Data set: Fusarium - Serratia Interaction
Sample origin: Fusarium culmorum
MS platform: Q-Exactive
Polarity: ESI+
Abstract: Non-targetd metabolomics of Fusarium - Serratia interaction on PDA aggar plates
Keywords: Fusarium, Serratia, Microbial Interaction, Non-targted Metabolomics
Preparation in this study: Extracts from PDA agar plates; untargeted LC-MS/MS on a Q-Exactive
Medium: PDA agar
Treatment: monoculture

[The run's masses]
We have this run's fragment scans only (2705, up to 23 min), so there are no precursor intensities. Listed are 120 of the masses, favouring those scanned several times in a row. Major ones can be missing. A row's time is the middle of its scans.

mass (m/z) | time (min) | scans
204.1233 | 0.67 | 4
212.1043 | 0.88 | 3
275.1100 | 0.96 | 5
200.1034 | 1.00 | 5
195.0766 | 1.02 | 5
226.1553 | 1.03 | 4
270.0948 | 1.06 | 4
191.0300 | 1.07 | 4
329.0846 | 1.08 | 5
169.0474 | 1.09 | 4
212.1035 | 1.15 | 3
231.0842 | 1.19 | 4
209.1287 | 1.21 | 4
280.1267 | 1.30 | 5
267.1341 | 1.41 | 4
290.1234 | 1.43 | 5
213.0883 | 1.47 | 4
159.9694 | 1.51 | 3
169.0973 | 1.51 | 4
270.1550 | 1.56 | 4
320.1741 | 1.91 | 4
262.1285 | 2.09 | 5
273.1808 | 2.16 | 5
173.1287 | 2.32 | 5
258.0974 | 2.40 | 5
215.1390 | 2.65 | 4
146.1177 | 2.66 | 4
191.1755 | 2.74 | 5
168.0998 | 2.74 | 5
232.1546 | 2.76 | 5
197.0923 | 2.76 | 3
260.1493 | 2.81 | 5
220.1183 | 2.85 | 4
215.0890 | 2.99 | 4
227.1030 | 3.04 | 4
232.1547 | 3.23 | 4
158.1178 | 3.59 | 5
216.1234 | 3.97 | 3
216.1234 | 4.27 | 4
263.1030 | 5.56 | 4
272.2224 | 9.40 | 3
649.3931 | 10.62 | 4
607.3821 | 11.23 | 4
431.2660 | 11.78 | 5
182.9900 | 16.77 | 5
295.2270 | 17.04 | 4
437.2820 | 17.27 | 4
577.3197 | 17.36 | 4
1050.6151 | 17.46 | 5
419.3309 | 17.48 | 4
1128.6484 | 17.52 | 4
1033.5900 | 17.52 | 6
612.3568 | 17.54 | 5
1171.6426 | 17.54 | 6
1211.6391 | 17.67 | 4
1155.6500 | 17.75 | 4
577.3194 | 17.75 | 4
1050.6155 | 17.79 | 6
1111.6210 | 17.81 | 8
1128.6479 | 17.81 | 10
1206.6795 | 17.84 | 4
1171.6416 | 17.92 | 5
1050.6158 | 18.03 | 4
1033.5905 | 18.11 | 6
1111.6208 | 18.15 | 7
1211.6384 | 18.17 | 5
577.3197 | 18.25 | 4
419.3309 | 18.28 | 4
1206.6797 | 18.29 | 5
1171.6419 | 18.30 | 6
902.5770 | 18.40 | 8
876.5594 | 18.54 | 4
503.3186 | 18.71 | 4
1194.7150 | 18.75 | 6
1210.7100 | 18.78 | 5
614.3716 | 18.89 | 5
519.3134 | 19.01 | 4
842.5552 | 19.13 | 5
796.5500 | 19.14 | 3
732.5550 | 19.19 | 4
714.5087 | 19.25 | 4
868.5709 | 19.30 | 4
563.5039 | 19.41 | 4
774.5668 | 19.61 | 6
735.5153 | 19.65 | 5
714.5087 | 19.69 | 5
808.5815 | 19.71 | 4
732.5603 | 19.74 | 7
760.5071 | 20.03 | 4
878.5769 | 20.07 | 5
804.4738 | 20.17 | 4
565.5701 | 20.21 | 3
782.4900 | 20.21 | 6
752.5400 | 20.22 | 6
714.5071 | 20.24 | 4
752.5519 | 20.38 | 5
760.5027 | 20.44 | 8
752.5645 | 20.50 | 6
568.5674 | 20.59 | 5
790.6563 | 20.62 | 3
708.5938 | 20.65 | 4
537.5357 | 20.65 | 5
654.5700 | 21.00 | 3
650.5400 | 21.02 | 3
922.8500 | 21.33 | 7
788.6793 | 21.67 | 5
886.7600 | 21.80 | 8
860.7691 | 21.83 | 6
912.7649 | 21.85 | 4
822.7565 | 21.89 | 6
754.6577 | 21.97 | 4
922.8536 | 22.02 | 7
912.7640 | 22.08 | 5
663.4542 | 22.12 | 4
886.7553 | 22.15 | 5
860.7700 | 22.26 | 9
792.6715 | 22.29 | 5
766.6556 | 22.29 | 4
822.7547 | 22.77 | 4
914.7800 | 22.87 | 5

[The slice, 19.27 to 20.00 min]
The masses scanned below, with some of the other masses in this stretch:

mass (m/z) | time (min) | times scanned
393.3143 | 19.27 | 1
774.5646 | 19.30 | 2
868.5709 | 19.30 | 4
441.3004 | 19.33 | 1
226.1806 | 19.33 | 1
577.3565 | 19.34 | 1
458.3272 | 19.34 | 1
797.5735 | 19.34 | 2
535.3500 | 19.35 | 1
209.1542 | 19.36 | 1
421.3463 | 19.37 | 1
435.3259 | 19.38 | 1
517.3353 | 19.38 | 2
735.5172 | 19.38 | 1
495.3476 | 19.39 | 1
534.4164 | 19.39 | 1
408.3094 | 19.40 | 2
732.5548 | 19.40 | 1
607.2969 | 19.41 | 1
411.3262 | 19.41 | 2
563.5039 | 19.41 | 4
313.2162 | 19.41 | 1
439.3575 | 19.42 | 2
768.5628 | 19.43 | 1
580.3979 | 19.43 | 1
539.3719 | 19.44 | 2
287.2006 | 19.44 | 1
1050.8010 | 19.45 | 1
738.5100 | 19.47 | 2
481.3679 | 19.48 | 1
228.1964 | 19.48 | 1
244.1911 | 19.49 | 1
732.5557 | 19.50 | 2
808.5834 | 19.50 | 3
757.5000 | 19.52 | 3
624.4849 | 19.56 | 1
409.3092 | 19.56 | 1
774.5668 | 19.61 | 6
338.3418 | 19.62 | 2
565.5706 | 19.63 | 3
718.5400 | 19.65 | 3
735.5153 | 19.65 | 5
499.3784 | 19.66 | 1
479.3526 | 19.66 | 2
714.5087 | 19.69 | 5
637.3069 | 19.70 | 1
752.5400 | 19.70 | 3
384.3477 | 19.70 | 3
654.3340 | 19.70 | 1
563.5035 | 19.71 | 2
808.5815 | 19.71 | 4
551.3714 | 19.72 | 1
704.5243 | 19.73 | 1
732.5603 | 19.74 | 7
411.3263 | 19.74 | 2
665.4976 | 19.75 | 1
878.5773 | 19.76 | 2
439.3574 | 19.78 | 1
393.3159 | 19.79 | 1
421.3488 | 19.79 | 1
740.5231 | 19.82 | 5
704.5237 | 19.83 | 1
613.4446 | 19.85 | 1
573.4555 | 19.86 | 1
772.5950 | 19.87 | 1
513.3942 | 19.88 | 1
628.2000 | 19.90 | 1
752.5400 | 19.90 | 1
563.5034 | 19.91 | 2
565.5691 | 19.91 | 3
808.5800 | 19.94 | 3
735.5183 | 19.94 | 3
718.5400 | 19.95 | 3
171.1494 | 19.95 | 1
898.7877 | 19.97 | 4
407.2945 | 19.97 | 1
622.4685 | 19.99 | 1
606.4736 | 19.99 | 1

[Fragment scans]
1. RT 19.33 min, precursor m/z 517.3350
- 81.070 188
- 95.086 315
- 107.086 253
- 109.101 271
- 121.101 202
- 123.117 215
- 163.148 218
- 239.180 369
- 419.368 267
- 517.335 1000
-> Small ions: 163.148 C12H19+, 123.117 C9H15+, 109.101 C8H13+, 107.086 C8H11+, 95.086 C7H11+. Candidate ion formulas, none certain: C31H49O4S+, score 0.38.

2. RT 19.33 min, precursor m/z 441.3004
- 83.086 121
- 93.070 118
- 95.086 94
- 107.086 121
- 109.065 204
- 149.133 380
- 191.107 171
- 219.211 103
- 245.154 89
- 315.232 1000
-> Fragments: 315.232 C21H31O2+, 191.107 C12H15O2+, 149.133 C11H17+, 109.065 C7H9O+, 107.086 C8H11+, 83.086 C6H11+. C28H41O4+; most likely C28H40O4 as [M+H]+. No structure assigned.
Possible structures for C28H40O4 [M+H]+ (probability):
Jiangxienone, CC(C)C(C)C=CC(C)C1CCC2C(=CC(=O)OC3(C)CCC=CC3=O)C(=O)CCC21C (16%)
something else (84%)

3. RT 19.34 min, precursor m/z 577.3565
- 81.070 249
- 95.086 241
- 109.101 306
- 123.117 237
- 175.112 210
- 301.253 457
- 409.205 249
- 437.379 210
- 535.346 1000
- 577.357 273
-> Precursor loses C2H2O to 535.346. Small ions: 123.117 C9H15+, 109.101 C8H13+, 95.086 C7H11+, 81.070 C6H9+. Candidate ion formulas, none certain: C33H53O6S+, score 0.71.

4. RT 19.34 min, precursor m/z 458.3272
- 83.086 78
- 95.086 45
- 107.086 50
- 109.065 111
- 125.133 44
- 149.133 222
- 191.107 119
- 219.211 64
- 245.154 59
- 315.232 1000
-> Appears at about the same time as scan 2, and together they fit one molecule, C28H40O4, as [M+H]+ there and [M+NH4]+ here. That would make the ion C28H44NO4+.

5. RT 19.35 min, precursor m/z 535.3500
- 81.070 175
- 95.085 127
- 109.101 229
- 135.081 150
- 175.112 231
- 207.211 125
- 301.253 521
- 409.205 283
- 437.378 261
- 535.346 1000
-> Small ions: 135.081 C9H11O+, 109.101 C8H13+, 95.085 C7H11+, 81.070 C6H9+.

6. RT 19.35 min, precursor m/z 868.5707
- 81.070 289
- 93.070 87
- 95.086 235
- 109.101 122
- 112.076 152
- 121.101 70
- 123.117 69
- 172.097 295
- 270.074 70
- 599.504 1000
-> C47H83NO11P+; most likely C47H82NO11P as [M+H]+. No structure assigned.

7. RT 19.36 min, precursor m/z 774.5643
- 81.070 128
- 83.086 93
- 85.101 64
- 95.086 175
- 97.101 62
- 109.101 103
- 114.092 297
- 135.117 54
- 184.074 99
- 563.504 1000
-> Fragments: 563.504 C36H67O4+, 114.092 C6H12NO+. Tentatively CCCCCCCCC=CCCCCCCCC(=O)OC(COC(=O)CCCCCCCCCCCC)COP(=O)(O)OCCNC(=O)CCCCC or a related isomer (C42H80NO9P, [M+H]+).

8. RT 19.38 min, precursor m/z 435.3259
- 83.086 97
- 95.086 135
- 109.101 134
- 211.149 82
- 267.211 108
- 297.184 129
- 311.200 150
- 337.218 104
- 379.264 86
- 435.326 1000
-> Ion formula C30H43O2+; adduct and structure open.

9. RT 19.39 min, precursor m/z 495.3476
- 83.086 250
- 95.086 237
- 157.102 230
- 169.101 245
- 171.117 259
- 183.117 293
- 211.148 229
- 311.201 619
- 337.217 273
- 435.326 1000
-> Ion formula C32H47O4+; adduct and structure open.
Possible structures for C32H48O5 [M+H-H2O]+ (probability):
Ganoderic Acid X, CC(=O)OC1CC(C(C)CCC=C(C)C(=O)O)C2(C)CC=C3C(=CCC4C3(C)CCC(O)C4(C)C)C12C (9%)
Ganoderic acid Mf, CC(=O)OC1CCC2(C)C3=CCC4(C)C(C(C)CCC=C(C)C(=O)O)CC(O)C4(C)C3=CCC2C1(C)C (5%)
something else (86%)

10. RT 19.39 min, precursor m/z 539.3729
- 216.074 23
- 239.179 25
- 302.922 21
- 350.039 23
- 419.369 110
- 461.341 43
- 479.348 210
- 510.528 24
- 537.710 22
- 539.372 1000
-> Ion formula C32H52NaO5+; adduct and structure open.

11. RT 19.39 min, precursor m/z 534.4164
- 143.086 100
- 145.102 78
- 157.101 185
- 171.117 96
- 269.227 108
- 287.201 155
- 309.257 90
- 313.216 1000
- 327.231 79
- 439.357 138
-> Ion formula C32H56NO5+; adduct and structure open. Another ion of the same compound would help confirm this. Some main peaks are unassigned, so the spectrum may be mixed.

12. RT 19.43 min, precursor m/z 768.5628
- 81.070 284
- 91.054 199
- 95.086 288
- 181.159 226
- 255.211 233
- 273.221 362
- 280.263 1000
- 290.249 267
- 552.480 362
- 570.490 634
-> Small ions: 95.086 C7H11+, 91.054 C7H7+, 81.070 C6H9+.

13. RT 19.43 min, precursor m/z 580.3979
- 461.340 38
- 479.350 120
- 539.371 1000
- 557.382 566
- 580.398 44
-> Ion formula C34H55NNaO5+; adduct and structure open. Another ion of the same compound would help confirm this.

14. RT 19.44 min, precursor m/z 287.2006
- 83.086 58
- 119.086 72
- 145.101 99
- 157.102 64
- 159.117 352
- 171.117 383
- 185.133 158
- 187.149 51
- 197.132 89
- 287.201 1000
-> Ion formula C19H27O2+; adduct and structure open. May be an in-source fragment.

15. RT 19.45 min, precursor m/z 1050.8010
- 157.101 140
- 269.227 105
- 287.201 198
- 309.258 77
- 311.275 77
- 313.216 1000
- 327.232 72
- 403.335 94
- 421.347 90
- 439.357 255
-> Small ions: 157.101 C12H13+.

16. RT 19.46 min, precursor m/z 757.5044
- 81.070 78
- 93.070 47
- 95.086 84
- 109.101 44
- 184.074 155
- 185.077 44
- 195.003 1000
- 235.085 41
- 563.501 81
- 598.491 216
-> C39H75NaO10P+; most likely C39H75O10P as [M+Na]+. No structure assigned. Class: Glycerophospholipids.

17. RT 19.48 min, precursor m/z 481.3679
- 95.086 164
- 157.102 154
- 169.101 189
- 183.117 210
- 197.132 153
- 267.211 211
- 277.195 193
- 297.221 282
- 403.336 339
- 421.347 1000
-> Ion formula C32H49O3+; adduct and structure open.

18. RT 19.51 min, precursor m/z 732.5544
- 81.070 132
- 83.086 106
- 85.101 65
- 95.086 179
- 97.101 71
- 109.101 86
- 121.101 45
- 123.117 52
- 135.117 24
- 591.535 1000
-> Peaks explained: 591.535 C38H71O4+, 95.086 C7H11+, 83.086 C6H11+, 81.070 C6H9+. Lipid: PE 35:1 (C40H78NO8P, [M+H]+). Only the total of carbons and double bonds is known.

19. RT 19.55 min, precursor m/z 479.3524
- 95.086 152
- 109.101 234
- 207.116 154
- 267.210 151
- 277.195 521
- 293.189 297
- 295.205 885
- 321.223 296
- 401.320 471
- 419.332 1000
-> Precursor loses C2H4O2 to 419.332. Assigned ions: 419.332 C30H43O+, 401.320 C30H41+, 321.223 C23H29O+, 295.205 C21H27O+, 293.189 C21H25O+, 277.195 C21H25+. Ion formula probably C32H47O3+.

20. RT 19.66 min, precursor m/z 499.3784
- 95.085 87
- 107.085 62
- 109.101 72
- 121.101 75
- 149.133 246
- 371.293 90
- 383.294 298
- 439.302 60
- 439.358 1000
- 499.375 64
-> Ion formula C32H51O4+; adduct and structure open.

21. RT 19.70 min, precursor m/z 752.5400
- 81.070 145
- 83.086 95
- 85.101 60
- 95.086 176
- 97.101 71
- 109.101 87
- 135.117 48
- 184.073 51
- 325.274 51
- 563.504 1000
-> Assigned product ions: 563.504 C36H67O4+, 95.086 C7H11+. Level 3: PG 33:1 | C39H75O10P | [M+NH4]+.

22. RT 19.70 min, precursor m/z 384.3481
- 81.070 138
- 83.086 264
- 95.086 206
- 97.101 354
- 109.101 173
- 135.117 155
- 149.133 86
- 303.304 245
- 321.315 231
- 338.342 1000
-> C23H46NO3+; most likely C23H45NO3 as [M+H]+. No structure assigned.
Possible structures for C23H45NO3 [M+H]+ (probability):
23-amino-23-oxotricosanoic acid, NC(=O)CCCCCCCCCCCCCCCCCCCCCC(=O)O (14%)
something else (86%)

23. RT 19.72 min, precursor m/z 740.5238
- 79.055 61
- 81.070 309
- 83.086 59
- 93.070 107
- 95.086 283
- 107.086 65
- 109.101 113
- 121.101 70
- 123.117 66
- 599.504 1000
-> [M+H]+ of PE 36:4, C41H74NO8P (rule-based lipid annotation).

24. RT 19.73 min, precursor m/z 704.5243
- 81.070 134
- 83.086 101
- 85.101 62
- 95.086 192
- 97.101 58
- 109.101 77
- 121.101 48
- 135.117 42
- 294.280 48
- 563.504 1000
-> Fragments: 563.504 C36H67O4+, 95.086 C7H11+, 83.086 C6H11+, 81.070 C6H9+. Lipid: PE 33:1 (C38H74NO8P, [M+H]+).

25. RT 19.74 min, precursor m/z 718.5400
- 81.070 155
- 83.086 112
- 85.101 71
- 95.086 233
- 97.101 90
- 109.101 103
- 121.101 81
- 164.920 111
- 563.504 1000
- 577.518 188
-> Ion formula C39H77NO8P+; adduct and structure open. Class: Glycerophospholipids.

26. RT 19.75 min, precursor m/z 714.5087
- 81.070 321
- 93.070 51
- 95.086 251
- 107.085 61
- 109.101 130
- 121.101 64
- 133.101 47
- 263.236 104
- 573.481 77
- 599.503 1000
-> Assigned product ions: 263.236 C18H31O+, 121.101 C9H13+, 109.101 C8H13+, 107.085 C8H11+, 95.086 C7H11+, 81.070 C6H9+. Ion formula C39H73NO8P+; adduct and structure open. Class: Glycerophospholipids.

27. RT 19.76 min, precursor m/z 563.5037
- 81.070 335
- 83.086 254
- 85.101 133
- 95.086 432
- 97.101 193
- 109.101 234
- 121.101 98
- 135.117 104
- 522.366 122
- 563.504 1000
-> C36H67O4+; most likely C36H68O5 as [M+H-H2O]+. No structure assigned. Class: Glycerolipids.

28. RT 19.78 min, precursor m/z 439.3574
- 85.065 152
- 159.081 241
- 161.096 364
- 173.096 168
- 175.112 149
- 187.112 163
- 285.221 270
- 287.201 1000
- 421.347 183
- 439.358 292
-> Ion formula C30H47O2+; adduct and structure open.

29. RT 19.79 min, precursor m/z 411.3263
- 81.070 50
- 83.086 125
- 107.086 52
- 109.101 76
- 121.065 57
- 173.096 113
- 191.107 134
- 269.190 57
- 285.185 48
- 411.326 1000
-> Peaks explained: 269.190 C19H25O+, 191.107 C12H15O2+, 173.096 C12H13O+, 121.065 C8H9O+, 109.101 C8H13+, 83.086 C6H11+. C28H43O2+; most likely C28H42O2 as [M+H]+. No structure assigned. Class: Steroids and steroid derivatives.
Possible structures for C28H42O2 [M+H]+ (probability):
CC(C)C(C)C=CC(C)C1CCC2C3=C(CCC21C)C1(C)CCC(O)CC1=CC3=O (25%)
CC(C)C(C)C=CC(C)C1CCC2C3=CC(=O)C4(O)CC=CCC4(C)C3CCC21C (4%)
CC(C)C(C)C=CC(C)C1CCC2C3=CC=C4CC(O)CCC4(C)C3C(=O)CC21C (4%)
something else (67%)

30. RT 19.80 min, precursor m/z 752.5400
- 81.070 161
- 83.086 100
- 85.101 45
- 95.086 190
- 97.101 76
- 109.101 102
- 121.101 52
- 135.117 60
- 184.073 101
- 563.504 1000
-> Lipid: PG 33:1 (C39H75O10P, [M+NH4]+).

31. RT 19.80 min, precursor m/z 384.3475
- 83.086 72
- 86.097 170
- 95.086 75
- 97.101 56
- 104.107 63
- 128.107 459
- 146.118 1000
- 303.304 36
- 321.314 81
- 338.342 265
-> C23H46NO3+; most likely C23H45NO3 as [M+H]+. No structure assigned. Class: Fatty Acyls.

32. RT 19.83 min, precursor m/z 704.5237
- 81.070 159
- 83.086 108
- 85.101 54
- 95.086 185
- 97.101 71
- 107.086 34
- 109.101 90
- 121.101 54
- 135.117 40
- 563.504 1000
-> Assigned product ions: 563.504 C36H67O4+, 95.086 C7H11+, 83.086 C6H11+, 81.070 C6H9+. Lipid: PE 33:1 (C38H74NO8P, [M+H]+).

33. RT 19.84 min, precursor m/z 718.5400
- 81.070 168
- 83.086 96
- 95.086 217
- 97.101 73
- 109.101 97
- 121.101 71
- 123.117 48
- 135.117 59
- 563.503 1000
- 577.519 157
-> Ion formula C39H77NO8P+; adduct and structure open. Class: Glycerophospholipids.

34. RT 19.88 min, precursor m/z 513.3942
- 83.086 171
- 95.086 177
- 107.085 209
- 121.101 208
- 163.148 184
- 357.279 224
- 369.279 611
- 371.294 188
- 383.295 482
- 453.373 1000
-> Peaks explained: 453.373 C31H49O2+, 369.279 C25H37O2+. Ion formula C33H53O4+; adduct and structure open.

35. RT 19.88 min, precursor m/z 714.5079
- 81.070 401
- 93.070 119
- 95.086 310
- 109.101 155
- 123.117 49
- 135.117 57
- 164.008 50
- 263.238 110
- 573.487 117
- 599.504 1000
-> Peaks explained: 95.086 C7H11+, 81.070 C6H9+. Ion formula C39H73NO8P+; adduct and structure open. Class: Glycerophospholipids.

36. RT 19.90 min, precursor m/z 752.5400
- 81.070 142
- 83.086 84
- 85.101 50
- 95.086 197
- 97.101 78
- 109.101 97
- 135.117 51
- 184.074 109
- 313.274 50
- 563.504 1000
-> Fragments: 563.504 C36H67O4+, 95.086 C7H11+. [M+NH4]+ of PG 33:1, C39H75O10P (rule-based lipid annotation).

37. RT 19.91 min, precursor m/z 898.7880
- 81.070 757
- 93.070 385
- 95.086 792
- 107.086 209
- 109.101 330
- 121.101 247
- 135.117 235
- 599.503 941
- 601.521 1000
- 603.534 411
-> Level 3: TG 54:5 | C57H100O6 | [M+NH4]+.

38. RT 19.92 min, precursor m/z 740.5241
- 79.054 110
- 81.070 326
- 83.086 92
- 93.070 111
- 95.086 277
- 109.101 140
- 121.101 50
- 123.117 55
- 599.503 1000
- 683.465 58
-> Level 3: PE 36:4 | C41H74NO8P | [M+H]+.

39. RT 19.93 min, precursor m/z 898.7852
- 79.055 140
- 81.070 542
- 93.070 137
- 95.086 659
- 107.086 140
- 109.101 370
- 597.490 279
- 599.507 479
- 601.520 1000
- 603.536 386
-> Assigned ions: 601.520 C39H69O4+, 95.086 C7H11+, 81.070 C6H9+. Lipid: TG 54:5 (C57H100O6, [M+NH4]+).

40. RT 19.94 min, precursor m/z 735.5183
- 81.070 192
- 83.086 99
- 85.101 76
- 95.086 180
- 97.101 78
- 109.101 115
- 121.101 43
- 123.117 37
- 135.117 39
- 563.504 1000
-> Assigned ions: 563.504 C36H67O4+, 109.101 C8H13+, 95.086 C7H11+, 81.070 C6H9+. C39H76O10P+; most likely C39H75O10P as [M+H]+. No structure assigned. Class: Glycerophospholipids.

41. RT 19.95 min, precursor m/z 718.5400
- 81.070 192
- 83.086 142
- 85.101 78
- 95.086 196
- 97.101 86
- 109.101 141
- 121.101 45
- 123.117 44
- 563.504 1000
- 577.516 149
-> Ion formula C39H77NO8P+; adduct and structure open. Class: Glycerophospholipids.

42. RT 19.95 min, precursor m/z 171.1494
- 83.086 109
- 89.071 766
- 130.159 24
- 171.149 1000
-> Fragments: 89.071 C3H9N2O+, 83.086 C6H11+. C9H19N2O+; most likely C9H18N2O as [M+H]+. No structure assigned.

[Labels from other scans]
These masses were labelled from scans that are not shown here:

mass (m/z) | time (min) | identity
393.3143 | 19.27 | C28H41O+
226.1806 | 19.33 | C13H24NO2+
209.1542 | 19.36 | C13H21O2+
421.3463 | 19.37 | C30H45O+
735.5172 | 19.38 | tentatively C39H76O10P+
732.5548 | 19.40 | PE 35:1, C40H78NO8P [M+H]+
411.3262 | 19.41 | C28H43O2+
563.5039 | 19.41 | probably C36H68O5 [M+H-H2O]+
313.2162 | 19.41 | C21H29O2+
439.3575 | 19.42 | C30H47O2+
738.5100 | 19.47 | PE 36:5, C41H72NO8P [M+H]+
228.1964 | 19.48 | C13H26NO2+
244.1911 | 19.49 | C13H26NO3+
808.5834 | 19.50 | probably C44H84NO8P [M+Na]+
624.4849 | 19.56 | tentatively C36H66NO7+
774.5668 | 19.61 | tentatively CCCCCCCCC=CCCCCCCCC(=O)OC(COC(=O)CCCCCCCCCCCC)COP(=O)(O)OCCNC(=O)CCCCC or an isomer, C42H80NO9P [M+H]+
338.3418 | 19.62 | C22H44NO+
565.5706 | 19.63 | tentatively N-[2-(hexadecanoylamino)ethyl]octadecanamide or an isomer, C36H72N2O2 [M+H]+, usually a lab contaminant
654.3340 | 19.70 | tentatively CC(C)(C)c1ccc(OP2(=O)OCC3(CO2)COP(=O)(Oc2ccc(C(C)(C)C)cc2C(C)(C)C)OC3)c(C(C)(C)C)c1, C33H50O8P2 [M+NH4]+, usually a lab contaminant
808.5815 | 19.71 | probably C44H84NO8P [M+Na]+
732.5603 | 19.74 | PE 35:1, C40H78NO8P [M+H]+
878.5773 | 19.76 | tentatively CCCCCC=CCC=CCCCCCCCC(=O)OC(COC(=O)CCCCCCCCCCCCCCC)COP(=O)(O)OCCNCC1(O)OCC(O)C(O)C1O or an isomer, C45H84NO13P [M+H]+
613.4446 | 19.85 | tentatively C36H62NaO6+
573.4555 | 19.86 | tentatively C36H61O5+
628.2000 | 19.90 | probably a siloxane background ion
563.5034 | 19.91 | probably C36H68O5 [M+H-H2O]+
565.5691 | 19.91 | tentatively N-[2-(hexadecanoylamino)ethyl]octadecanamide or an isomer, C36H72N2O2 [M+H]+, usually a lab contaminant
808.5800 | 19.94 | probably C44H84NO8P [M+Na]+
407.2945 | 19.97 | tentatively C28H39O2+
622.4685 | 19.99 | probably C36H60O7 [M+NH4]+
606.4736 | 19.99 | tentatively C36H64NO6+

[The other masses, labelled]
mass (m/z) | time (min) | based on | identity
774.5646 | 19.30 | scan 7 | tentatively CCCCCCCCC=CCCCCCCCC(=O)OC(COC(=O)CCCCCCCCCCCC)COP(=O)(O)OCCNC(=O)CCCCC or an isomer, C42H80NO9P [M+H]+
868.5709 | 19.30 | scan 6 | probably C47H82NO11P [M+H]+
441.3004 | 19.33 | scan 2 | probably C28H40O4 [M+H]+
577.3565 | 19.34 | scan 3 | unknown
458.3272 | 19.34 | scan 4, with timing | probably [M+NH4]+ of the molecule that gives 441.3004 (C28H40O4)
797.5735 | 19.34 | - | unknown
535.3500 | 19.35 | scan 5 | unknown
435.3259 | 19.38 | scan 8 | C30H43O2+
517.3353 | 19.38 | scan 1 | unknown
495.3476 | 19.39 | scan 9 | C32H47O4+
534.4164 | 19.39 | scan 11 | probably C32H56NO5+ (the spectrum may be mixed)
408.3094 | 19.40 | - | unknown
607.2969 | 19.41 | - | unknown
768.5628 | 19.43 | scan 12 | unknown
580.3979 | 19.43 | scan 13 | probably C34H55NNaO5+
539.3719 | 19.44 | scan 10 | C32H52NaO5+
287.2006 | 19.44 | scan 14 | C19H27O2+
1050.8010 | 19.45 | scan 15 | unknown
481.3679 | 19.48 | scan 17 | C32H49O3+
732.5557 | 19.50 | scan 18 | PE 35:1, C40H78NO8P [M+H]+
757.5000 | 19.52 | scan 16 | probably C39H75O10P [M+Na]+
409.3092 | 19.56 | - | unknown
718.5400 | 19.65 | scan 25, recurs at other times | C39H77NO8P+ (perhaps background, or a peak's tail)
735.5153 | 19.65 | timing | probably [M+H]+ of the molecule that gives 752.5400 (PG 33:1 or its isomer BMP)
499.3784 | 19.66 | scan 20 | C32H51O4+
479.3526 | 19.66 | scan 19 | tentatively C32H47O3+
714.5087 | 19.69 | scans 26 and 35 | C39H73NO8P+
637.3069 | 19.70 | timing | probably [M+H]+ of the molecule that gives 654.3340 (C33H50O8P2), usually a lab contaminant
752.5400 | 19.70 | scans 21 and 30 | PG 33:1 or its isomer BMP, C39H75O10P [M+NH4]+
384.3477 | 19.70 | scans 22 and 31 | probably C23H45NO3 [M+H]+
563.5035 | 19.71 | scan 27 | probably C36H68O5 [M+H-H2O]+
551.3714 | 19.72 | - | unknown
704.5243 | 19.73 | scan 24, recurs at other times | PE 33:1, C38H74NO8P [M+H]+ (perhaps background, or a peak's tail)
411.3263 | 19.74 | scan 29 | probably C28H42O2 [M+H]+
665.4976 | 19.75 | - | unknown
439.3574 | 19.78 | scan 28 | C30H47O2+
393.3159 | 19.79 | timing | probably [M+H-H2O]+ of the molecule that gives 411.3263 (C28H42O2)
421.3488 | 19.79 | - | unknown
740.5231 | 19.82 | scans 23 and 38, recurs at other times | PE 36:4, C41H74NO8P [M+H]+ (perhaps background, or a peak's tail)
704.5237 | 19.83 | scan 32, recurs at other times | PE 33:1, C38H74NO8P [M+H]+ (perhaps background, or a peak's tail)
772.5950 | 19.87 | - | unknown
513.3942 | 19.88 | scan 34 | C33H53O4+
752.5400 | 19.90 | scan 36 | PG 33:1 or its isomer BMP, C39H75O10P [M+NH4]+
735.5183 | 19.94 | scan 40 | probably C39H75O10P [M+H]+
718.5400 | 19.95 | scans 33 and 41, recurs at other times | C39H77NO8P+ (perhaps background, or a peak's tail)
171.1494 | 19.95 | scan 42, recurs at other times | probably C9H18N2O [M+H]+ (perhaps background, or a peak's tail)
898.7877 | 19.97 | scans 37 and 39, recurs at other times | TG 54:5, C57H100O6 [M+NH4]+ (perhaps background, or a peak's tail)

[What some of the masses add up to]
- At 19.33 min, 2 masses probably come from one molecule, C28H40O4: 441.3004 [M+H]+ and 458.3272 [M+NH4]+.
- At 19.70 min, 2 masses probably come from one molecule, PG 33:1 or its isomer BMP (C39H75O10P): 752.5400 [M+NH4]+ and 735.5153 [M+H]+.
- At 19.70 min, 2 masses probably come from one molecule, tentatively CC(C)(C)c1ccc(OP2(=O)OCC3(CO2)COP(=O)(Oc2ccc(C(C)(C)C)cc2C(C)(C)C)OC3)c(C(C)(C)C)c1 (C33H50O8P2), usually a lab contaminant: 654.3340 [M+NH4]+ and 637.3069 [M+H]+.
- At 19.74 min, 2 masses probably come from one molecule, C28H42O2: 411.3263 [M+H]+ and 393.3159 [M+H-H2O]+.